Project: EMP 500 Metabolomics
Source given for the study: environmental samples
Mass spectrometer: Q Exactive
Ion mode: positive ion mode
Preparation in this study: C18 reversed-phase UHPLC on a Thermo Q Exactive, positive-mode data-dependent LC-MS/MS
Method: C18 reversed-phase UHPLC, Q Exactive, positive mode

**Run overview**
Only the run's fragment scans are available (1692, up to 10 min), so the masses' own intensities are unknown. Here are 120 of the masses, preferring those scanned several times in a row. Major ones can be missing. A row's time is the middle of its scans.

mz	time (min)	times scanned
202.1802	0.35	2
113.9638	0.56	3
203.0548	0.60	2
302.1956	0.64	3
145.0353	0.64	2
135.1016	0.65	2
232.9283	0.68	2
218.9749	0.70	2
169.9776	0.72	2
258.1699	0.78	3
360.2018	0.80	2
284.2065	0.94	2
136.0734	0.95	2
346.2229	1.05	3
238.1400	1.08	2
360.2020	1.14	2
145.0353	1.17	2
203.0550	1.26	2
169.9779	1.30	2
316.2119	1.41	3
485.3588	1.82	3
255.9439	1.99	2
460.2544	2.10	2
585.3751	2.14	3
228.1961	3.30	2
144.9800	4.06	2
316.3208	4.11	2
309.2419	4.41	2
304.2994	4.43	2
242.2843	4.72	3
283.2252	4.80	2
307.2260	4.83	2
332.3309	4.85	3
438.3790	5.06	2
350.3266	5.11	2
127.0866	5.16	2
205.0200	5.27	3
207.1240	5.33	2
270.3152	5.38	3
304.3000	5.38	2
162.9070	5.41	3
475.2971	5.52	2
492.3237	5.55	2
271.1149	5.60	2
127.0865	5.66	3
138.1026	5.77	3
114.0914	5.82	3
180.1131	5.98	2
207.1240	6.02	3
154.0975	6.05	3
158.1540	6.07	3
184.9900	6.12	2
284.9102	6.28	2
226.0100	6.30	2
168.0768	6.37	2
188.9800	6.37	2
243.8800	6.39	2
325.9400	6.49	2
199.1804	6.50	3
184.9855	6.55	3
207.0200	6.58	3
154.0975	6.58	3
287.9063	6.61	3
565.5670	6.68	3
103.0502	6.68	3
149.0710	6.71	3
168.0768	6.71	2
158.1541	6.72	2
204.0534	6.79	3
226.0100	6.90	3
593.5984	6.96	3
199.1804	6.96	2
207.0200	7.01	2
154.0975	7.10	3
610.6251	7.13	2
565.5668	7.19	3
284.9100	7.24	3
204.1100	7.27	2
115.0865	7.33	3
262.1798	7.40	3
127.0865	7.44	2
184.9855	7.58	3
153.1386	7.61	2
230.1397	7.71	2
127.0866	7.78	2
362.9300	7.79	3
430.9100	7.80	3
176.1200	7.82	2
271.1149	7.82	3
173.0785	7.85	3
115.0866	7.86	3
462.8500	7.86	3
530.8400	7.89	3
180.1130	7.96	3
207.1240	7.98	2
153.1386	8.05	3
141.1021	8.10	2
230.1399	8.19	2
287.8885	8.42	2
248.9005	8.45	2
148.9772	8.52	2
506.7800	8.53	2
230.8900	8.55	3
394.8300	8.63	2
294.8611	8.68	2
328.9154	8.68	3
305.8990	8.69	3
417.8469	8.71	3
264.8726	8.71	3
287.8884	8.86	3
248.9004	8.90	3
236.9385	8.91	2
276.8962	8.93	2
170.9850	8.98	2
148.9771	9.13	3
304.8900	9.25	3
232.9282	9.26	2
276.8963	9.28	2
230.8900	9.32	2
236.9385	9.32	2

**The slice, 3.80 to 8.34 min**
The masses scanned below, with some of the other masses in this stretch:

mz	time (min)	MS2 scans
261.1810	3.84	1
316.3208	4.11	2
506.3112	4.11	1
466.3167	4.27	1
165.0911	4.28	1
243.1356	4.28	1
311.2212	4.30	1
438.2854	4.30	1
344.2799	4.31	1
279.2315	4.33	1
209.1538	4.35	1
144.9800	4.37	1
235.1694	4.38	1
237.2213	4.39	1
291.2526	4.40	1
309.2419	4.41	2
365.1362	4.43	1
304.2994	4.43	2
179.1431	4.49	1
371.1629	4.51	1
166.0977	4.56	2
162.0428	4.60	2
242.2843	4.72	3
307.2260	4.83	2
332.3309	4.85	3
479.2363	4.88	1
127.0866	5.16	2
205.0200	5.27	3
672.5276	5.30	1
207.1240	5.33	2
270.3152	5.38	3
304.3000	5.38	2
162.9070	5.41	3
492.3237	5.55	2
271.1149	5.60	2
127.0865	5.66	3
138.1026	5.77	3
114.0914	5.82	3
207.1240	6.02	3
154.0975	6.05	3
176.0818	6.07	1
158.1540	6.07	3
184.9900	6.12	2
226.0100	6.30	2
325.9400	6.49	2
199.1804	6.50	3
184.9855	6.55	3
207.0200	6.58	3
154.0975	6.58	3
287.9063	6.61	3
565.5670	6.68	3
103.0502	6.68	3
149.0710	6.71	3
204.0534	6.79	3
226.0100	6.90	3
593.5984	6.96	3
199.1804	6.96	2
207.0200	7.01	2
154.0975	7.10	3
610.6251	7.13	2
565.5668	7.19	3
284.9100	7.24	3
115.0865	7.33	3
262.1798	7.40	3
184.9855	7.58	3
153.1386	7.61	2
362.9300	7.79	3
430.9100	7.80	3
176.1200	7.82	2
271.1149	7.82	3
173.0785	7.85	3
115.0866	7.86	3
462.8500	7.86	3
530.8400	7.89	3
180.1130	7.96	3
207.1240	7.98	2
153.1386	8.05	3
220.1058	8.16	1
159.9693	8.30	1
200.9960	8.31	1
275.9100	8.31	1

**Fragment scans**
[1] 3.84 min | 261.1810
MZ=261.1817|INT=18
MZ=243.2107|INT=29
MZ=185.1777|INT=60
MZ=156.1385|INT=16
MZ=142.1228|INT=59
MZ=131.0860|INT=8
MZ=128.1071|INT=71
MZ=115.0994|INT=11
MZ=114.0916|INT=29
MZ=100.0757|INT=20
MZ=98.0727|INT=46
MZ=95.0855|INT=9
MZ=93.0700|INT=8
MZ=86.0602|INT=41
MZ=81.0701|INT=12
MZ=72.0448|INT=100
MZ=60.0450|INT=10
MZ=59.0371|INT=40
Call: Likely formula C12H24N2O4 ([M+H]+, ion C12H25N2O4+).
Fragment ions:
  261.1817 C12H25N2O4+ (precursor)
  156.1385 C9H18NO+
  142.1228 C8H16NO+
  131.0860 C10H11+
  128.1071 C7H14NO+
  114.0916 C6H12NO+
  100.0757 C5H10NO+
  95.0855 C7H11+
  93.0700 C7H9+
  86.0602 C4H8NO+
  81.0701 C6H9+
  72.0448 C3H6NO+
  60.0450 C2H6NO+

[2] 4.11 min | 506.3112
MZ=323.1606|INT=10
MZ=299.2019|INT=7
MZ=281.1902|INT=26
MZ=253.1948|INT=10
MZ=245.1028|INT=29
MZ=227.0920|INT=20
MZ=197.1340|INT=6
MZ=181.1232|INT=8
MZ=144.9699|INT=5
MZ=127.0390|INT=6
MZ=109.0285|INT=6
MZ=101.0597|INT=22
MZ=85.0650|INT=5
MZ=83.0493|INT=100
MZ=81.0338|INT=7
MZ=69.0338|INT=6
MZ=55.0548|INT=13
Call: Ranked ion formulas (unconfirmed): C28H44NO7+ 0.59. Assuming C28H44NO7+: assigned ions: 299.2019 C20H27O2+, 281.1902 C20H25O+, 253.1948 C19H25+, 245.1028 C11H17O6+, 227.0920 C11H15O5+, 197.1340 C15H17+, 181.1232 C11H17O2+, 127.0390 C6H7O3+, 109.0285 C6H5O2+, 101.0597 C5H9O2+, 85.0650 C5H9O+, 83.0493 C5H7O+, 81.0338 C5H5O+, 69.0338 C4H5O+, 55.0548 C4H7+.

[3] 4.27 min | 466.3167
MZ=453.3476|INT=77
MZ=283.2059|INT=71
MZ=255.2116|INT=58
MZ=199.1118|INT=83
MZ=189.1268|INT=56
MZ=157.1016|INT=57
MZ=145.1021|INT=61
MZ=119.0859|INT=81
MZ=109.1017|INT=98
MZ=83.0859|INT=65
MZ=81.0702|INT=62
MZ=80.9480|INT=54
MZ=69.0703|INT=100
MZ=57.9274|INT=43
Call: Tentative composition C26H44NO6+.
Fragment ions:
  255.2116 C19H27+
  199.1118 C14H15O+
  189.1268 C13H17O+
  157.1016 C12H13+
  145.1021 C11H13+
  119.0859 C9H11+
  109.1017 C8H13+
  83.0859 C6H11+
  81.0702 C6H9+
  69.0703 C5H9+
Chance of each structure for C26H40O6 [M+NH4]+:
  CC(C)c1cc2c(cc1OC1OC(CO)C(O)C(O)C1O)C1(C)CCCC(C)(C)C1CC2, p=16%
  not listed, p=84%

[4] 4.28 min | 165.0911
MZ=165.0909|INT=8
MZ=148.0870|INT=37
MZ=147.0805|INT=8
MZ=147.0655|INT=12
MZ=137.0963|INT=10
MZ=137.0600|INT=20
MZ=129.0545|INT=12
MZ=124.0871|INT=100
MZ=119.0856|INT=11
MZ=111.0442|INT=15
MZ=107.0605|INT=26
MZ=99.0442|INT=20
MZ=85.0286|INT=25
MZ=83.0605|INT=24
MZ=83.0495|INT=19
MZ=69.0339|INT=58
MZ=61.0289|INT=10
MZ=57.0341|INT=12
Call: The ion is C10H13O2+.

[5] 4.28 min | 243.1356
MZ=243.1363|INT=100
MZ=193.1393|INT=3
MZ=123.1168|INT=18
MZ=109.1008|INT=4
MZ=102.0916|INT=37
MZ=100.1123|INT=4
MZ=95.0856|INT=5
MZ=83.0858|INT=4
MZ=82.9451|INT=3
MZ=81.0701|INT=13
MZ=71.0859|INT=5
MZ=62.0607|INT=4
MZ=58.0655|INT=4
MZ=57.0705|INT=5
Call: The ion is C14H20NaO2+. This ion alone may not settle the call.
Fragment ions:
  243.1363 C14H20NaO2+ (precursor)
  123.1168 C9H15+
  109.1008 C8H13+
  95.0856 C7H11+
  83.0858 C6H11+
  81.0701 C6H9+
  71.0859 C5H11+
  57.0705 C4H9+

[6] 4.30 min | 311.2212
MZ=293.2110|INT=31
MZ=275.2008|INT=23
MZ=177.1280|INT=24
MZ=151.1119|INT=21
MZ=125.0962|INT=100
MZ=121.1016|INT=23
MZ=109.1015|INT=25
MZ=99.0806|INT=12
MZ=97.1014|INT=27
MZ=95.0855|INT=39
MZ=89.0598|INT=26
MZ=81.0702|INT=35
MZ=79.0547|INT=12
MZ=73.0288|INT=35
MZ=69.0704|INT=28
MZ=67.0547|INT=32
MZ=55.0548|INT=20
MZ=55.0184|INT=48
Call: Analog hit: FA 18:2;O | [M+H]+ | delta +13.9793 | +O -H2. Likely C18H30O4, observed as [M+H]+. The scaffold is a hypothesis.
Fragment ions:
  293.2110 C18H29O3+ loss of H2O
  275.2008 C18H27O2+ loss of 2 H2O
  177.1280 C12H17O+
  151.1119 C10H15O+
  125.0962 C8H13O+
  121.1016 C9H13+
  109.1015 C8H13+
  99.0806 C6H11O+
  97.1014 C7H13+
  95.0855 C7H11+
  81.0702 C6H9+
  79.0547 C6H7+
  69.0704 C5H9+
  67.0547 C5H7+
  55.0548 C4H7+
  55.0184 C3H3O+

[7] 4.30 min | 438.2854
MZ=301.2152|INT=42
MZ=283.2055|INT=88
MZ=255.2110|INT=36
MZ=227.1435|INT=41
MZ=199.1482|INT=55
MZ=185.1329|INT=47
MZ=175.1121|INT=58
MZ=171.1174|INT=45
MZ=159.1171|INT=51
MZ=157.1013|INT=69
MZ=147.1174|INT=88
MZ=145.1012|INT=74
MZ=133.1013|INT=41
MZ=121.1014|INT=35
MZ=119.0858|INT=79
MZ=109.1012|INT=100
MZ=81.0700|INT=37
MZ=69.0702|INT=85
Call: Likely formula C24H36O6 ([M+NH4]+, ion C24H40NO6+).
Fragment ions:
  301.2152 C20H29O2+
  255.2110 C19H27+
  227.1435 C16H19O+
  199.1482 C15H19+
  185.1329 C14H17+
  175.1121 C12H15O+
  171.1174 C13H15+
  159.1171 C12H15+
  157.1013 C12H13+
  147.1174 C11H15+
  145.1012 C11H13+
  133.1013 C10H13+
  121.1014 C9H13+
  119.0858 C9H11+
  109.1012 C8H13+
  81.0700 C6H9+
  69.0702 C5H9+

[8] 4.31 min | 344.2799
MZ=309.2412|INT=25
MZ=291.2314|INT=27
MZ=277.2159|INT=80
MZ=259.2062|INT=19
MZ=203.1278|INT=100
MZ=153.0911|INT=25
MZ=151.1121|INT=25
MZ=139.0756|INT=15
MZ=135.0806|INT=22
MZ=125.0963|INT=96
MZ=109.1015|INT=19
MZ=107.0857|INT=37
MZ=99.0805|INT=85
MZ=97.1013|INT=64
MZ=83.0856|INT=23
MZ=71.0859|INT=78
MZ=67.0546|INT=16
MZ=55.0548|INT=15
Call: Likely formula C19H34O4 ([M+NH4]+, ion C19H38NO4+). Likely class: Fatty Acyls.
Fragment ions:
  309.2412 C19H33O3+ loss of H2O + NH3
  291.2314 C19H31O2+ loss of 2 H2O + NH3
  277.2159 C18H29O2+
  259.2062 C18H27O+
  203.1278 C10H19O4+
  153.0911 C9H13O2+
  151.1121 C10H15O+
  139.0756 C8H11O2+
  135.0806 C9H11O+
  125.0963 C8H13O+
  109.1015 C8H13+
  107.0857 C8H11+
  99.0805 C6H11O+
  97.1013 C7H13+
  83.0856 C6H11+
  71.0859 C5H11+
  67.0546 C5H7+
  55.0548 C4H7+

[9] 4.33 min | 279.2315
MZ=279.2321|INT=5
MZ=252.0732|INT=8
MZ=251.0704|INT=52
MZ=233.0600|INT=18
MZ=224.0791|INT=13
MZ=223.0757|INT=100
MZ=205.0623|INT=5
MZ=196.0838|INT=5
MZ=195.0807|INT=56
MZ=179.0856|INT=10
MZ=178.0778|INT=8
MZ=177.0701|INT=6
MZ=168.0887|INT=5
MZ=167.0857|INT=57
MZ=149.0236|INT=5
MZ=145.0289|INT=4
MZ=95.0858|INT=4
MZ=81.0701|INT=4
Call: The ion is C18H31O2+. This scan alone may not settle the call. Some main peaks are unassigned, so the spectrum may be mixed.

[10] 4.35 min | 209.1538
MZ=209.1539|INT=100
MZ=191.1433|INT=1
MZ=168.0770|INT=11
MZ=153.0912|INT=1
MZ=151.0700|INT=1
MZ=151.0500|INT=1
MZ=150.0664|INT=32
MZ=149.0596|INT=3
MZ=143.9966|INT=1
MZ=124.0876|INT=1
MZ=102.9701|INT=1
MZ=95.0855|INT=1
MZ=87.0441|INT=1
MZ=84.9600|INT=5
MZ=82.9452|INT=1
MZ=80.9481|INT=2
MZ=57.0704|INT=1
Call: Tentative composition C13H21O2+. This scan alone may not settle the call.

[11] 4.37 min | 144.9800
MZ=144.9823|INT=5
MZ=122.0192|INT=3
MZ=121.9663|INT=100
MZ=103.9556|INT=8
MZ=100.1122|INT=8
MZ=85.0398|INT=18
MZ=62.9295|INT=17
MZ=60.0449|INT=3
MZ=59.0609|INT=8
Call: Not annotated.

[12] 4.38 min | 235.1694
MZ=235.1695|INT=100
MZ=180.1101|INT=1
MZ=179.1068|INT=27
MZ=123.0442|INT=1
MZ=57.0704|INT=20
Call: Likely 3,5-Ditert-butyl-4-hydroxybenzaldehyde, CC(C)(C)c1cc(C=O)cc(C(C)(C)C)c1O (C15H22O2, [M+H]+).
Fragment ions:
  235.1695 C15H23O2+ (precursor)
  179.1068 C11H15O2+ (*c1cc(C=O)cc(C(C)(C)C)c1O)
  123.0442 C7H7O2+
  57.0704 C4H9+ (*C(C)(C)C)
Chance of each structure for C15H22O2 [M+H]+:
  3,5-Ditert-butyl-4-hydroxybenzaldehyde, CC(C)(C)c1cc(C=O)cc(C(C)(C)C)c1O, p=88%
  3,5-Di-tert-butylsalicylaldehyde, CC(C)(C)c1cc(C=O)c(O)c(C(C)(C)C)c1, p=6%
  not listed, p=6%

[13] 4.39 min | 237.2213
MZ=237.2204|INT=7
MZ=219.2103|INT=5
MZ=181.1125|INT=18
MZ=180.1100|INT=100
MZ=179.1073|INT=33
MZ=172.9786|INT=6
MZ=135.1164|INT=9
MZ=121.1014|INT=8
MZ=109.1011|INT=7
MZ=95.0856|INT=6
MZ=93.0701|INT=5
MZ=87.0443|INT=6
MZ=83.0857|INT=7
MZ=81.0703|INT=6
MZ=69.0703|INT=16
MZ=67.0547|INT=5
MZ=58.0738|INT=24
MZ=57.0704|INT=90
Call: Likely formula C16H28O ([M+H]+, ion C16H29O+).

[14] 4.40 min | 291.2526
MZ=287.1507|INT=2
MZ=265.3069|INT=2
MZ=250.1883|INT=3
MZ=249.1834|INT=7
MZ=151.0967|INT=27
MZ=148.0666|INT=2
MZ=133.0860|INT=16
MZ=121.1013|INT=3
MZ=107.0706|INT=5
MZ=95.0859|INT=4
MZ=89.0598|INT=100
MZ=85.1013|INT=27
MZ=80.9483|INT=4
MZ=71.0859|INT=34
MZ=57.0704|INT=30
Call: [M+H]+ of C16H34O4; probably 2-[2-(2-decoxyethoxy)ethoxy]ethanol, CCCCCCCCCCOCCOCCOCCO or a near isomer. Likely class: Organooxygen compounds.
Fragment ions:
  151.0967 C6H15O4+
  107.0706 C4H11O3+
  95.0859 C7H11+
  85.1013 C6H13+
  71.0859 C5H11+
  57.0704 C4H9+

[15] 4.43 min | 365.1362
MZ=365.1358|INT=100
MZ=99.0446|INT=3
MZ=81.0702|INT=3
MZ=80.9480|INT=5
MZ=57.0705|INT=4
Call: Tentative composition C20H22NaO5+. This scan alone may not settle the call.
Fragment ions:
  365.1358 C20H22NaO5+ (precursor)
  99.0446 C5H7O2+
  81.0702 C6H9+
  57.0705 C4H9+

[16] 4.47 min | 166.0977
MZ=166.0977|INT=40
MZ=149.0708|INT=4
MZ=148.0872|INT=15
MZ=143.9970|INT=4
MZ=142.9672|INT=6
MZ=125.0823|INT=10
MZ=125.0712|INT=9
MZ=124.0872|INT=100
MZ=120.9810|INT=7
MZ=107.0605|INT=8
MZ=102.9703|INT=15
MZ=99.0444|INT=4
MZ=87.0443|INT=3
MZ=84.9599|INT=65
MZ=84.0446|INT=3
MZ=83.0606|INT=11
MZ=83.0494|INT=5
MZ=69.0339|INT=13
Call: Likely formula C8H11N3O ([M+H]+, ion C8H12N3O+).
Fragment ions:
  166.0977 C8H12N3O+ (precursor)
  148.0872 C8H10N3+ loss of H2O
  125.0712 C6H9N2O+ loss of C2H3N
  124.0872 C6H10N3+ loss of C2H2O
  107.0605 C6H7N2+ loss of C2H5NO
  83.0606 C4H7N2+ loss of C4H5NO
  83.0494 C5H7O+ loss of C3H5N3
  69.0339 C4H5O+ loss of C4H7N3

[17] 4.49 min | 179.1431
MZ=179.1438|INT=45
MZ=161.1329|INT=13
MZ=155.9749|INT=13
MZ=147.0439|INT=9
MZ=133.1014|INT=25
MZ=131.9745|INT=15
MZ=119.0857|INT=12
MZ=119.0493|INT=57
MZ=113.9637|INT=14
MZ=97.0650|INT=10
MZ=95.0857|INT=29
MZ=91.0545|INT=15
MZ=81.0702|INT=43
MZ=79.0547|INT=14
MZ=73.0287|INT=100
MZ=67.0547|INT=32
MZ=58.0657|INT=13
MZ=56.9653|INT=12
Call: The ion is C12H19O+.

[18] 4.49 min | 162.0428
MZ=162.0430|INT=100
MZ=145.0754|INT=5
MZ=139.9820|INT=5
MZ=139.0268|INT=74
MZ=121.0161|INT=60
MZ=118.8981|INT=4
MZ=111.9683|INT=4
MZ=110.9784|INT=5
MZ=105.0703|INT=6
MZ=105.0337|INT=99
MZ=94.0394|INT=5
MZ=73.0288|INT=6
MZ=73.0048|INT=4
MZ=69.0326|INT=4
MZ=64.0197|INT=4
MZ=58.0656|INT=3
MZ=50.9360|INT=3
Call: Likely calcium adduct ion: CaC2H10N4O2+.

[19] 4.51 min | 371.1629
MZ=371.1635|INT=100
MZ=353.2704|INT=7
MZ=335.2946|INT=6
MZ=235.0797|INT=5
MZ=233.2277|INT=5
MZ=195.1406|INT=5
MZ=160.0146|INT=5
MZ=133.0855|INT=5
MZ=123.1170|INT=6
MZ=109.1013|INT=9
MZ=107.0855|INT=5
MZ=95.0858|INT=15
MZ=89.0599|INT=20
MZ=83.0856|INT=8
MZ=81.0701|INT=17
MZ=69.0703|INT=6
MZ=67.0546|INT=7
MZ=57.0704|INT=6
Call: By mass alone: 123.1170 C9H15+, 109.1013 C8H13+, 107.0855 C8H11+, 95.0858 C7H11+, 89.0599 C4H9O2+, 83.0856 C6H11+, 81.0701 C6H9+, 69.0703 C5H9+, 67.0546 C5H7+, 57.0704 C4H9+.

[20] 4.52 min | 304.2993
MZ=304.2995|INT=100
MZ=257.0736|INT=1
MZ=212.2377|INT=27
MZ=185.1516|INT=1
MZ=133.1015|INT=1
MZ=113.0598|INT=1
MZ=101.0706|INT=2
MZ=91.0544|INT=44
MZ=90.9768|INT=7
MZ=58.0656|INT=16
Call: [M]+ of C21H38N; probably Benzododecinium, CCCCCCCCCCCC[N+](C)(C)Cc1ccccc1 or a near isomer. Likely class: Benzene and substituted derivatives.
Fragment ions:
  304.2995 C21H38N+ (precursor)
  212.2377 C14H30N+ loss of C7H8
  91.0544 C7H7+
  58.0656 C3H8N+

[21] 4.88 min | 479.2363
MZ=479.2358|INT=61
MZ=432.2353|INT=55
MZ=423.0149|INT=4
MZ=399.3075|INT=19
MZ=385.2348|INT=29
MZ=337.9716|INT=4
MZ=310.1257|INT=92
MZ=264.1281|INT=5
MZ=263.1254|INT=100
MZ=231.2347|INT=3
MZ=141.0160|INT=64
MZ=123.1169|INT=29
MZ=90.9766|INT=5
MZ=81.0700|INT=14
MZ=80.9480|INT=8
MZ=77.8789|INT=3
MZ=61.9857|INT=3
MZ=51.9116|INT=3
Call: Likely formula C22H36N2O8 ([M+Na]+, ion C22H36N2NaO8+). Likely class: Prenol lipids.
Fragment ions:
  479.2358 C22H36N2NaO8+ (precursor)
  385.2348 C19H33N2O6+ loss of C3H3NaO2
  310.1257 C13H21NNaO6+
  141.0160 C4H6NaO4+
  123.1169 C9H15+
  81.0700 C6H9+

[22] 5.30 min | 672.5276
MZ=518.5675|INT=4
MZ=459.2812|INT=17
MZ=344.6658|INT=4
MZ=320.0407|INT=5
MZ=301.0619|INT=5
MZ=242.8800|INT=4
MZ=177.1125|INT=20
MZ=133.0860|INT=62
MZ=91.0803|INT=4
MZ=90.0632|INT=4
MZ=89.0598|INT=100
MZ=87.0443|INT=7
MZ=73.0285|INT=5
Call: Likely formula C34H70O11 ([M+NH4]+, ion C34H74NO11+). Likely class: Organooxygen compounds.
Fragment ions:
  459.2812 C20H43O11+
  177.1125 C8H17O4+
  133.0860 C6H13O3+
  89.0598 C4H9O2+
  87.0443 C4H7O2+
  73.0285 C3H5O2+
Chance of each structure for C34H70O11 [M+NH4]+:
  CCCCCCCCCCCCCCOCCOCCOCCOCCOCCOCCOCCOCCOCCOCCO, p=28%
  CCCCCCCCCCCCC(C)OCCOCCOCCOCCOCCOCCOCCOCCOCCOCCO (in silico), p=5%
  not listed, p=67%

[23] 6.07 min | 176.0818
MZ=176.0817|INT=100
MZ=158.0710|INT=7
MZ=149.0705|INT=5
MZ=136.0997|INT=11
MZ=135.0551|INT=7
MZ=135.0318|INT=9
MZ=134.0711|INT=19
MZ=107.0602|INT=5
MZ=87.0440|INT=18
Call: The ion is C9H10N3O+.
Fragment ions:
  176.0817 C9H10N3O+ (precursor)
  158.0710 C9H8N3+ loss of H2O
  149.0705 C8H9N2O+ loss of HCN
  135.0551 C7H7N2O+ loss of C2H3N
  134.0711 C7H8N3+ loss of C2H2O
  107.0602 C6H7N2+ loss of C3H3NO

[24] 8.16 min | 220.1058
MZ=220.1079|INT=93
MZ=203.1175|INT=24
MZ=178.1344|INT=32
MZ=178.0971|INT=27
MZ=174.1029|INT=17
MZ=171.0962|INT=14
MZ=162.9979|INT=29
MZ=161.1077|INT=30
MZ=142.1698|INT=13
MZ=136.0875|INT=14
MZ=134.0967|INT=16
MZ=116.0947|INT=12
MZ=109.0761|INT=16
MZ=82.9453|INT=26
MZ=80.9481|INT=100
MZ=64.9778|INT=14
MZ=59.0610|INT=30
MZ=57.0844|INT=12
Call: Tentative composition C9H15N3NaO2+. This ion alone may not settle the call.

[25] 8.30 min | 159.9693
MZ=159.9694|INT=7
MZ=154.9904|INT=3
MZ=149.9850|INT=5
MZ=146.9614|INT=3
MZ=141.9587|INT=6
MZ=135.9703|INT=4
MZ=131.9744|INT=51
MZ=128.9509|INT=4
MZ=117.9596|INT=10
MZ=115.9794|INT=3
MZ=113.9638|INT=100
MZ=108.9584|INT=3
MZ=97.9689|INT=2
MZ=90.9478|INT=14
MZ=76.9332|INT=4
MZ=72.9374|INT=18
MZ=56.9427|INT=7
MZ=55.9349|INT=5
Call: Reads as inorganic or metal-containing ion.

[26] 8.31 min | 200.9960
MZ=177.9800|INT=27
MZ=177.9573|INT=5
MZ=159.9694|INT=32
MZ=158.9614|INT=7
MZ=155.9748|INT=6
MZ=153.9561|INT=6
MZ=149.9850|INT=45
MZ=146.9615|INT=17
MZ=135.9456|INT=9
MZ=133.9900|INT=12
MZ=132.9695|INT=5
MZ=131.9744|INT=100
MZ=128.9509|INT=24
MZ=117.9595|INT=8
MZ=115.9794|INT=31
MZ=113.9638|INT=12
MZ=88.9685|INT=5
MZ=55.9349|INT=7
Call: Reads as inorganic or metal-containing ion.

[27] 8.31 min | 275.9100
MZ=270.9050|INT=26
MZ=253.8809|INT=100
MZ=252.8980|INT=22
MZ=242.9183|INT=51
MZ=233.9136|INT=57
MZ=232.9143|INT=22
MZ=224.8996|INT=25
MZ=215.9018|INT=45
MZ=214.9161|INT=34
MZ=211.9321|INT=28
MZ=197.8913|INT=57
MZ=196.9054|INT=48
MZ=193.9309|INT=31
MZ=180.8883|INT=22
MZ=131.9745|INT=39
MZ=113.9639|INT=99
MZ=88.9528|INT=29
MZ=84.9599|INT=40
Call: Reads as inorganic or metal-containing ion.

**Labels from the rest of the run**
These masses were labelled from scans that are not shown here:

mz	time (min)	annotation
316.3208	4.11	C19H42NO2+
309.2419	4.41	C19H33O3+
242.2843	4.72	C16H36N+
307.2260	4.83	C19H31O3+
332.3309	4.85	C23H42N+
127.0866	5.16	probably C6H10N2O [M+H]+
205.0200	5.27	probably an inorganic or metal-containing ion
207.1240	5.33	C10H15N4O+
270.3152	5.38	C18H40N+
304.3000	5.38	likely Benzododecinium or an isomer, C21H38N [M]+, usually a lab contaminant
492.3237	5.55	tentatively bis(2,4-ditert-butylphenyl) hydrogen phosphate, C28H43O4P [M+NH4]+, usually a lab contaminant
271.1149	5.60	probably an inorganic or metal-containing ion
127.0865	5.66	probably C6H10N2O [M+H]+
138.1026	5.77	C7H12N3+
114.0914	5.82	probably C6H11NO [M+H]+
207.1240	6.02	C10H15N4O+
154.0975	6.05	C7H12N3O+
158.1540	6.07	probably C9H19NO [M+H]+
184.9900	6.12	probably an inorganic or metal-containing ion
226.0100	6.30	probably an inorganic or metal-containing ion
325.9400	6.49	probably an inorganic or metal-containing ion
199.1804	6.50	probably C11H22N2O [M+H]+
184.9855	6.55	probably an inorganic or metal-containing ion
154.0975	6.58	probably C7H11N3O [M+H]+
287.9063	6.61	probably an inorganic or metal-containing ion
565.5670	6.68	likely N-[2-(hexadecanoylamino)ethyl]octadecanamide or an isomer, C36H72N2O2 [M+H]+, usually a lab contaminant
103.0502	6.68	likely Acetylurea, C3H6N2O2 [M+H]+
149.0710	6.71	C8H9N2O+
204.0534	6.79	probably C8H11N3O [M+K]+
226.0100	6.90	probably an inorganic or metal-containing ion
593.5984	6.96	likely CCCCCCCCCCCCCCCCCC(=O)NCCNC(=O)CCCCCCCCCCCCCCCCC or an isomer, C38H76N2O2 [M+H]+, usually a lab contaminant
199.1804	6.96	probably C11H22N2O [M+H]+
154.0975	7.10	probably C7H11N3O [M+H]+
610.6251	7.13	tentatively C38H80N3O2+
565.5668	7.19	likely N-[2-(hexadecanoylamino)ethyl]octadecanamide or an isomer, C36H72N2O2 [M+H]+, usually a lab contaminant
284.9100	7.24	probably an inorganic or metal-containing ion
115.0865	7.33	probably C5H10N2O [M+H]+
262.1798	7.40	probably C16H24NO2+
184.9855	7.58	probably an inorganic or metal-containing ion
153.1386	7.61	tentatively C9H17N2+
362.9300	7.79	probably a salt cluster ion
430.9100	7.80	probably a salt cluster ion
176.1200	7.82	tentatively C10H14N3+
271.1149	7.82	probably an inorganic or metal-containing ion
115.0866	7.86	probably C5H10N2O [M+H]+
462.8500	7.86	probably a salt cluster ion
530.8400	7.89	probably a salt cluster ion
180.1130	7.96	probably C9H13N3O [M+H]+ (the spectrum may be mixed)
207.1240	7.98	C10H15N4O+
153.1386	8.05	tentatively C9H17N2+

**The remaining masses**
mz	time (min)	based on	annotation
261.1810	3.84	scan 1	probably C12H24N2O4 [M+H]+
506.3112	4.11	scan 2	unknown
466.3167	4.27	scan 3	tentatively C26H44NO6+
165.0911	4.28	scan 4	probably C10H13O2+
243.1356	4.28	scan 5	probably C14H20NaO2+
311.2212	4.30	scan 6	probably C18H30O4 [M+H]+
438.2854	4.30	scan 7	probably C24H36O6 [M+NH4]+
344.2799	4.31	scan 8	probably C19H34O4 [M+NH4]+
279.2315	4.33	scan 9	probably C18H31O2+ (the spectrum may be mixed)
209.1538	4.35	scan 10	tentatively C13H21O2+
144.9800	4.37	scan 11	unknown
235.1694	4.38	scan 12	likely 3,5-Ditert-butyl-4-hydroxybenzaldehyde, C15H22O2 [M+H]+, usually a lab contaminant
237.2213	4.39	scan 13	probably C16H28O [M+H]+
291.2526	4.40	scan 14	likely 2-[2-(2-decoxyethoxy)ethoxy]ethanol or an isomer, C16H34O4 [M+H]+, usually a lab contaminant
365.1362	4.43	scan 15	tentatively C20H22NaO5+
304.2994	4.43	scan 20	likely Benzododecinium or an isomer, C21H38N [M]+, usually a lab contaminant
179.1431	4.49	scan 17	probably C12H19O+
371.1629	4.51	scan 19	unknown
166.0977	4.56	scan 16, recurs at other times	probably C8H11N3O [M+H]+ (perhaps background, or a peak's tail)
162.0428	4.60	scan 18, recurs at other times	probably a calcium adduct ion (perhaps background, or a peak's tail)
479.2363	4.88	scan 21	probably C22H36N2O8 [M+Na]+
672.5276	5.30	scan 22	probably C34H70O11 [M+NH4]+, in a PEG-type series, so probably a contaminant
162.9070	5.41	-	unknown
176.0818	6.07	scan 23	C9H10N3O+
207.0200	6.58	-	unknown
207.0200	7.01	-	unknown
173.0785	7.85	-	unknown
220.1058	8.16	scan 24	tentatively C9H15N3NaO2+
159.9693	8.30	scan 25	probably an inorganic or metal-containing ion
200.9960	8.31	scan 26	probably an inorganic or metal-containing ion
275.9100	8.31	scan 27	probably an inorganic or metal-containing ion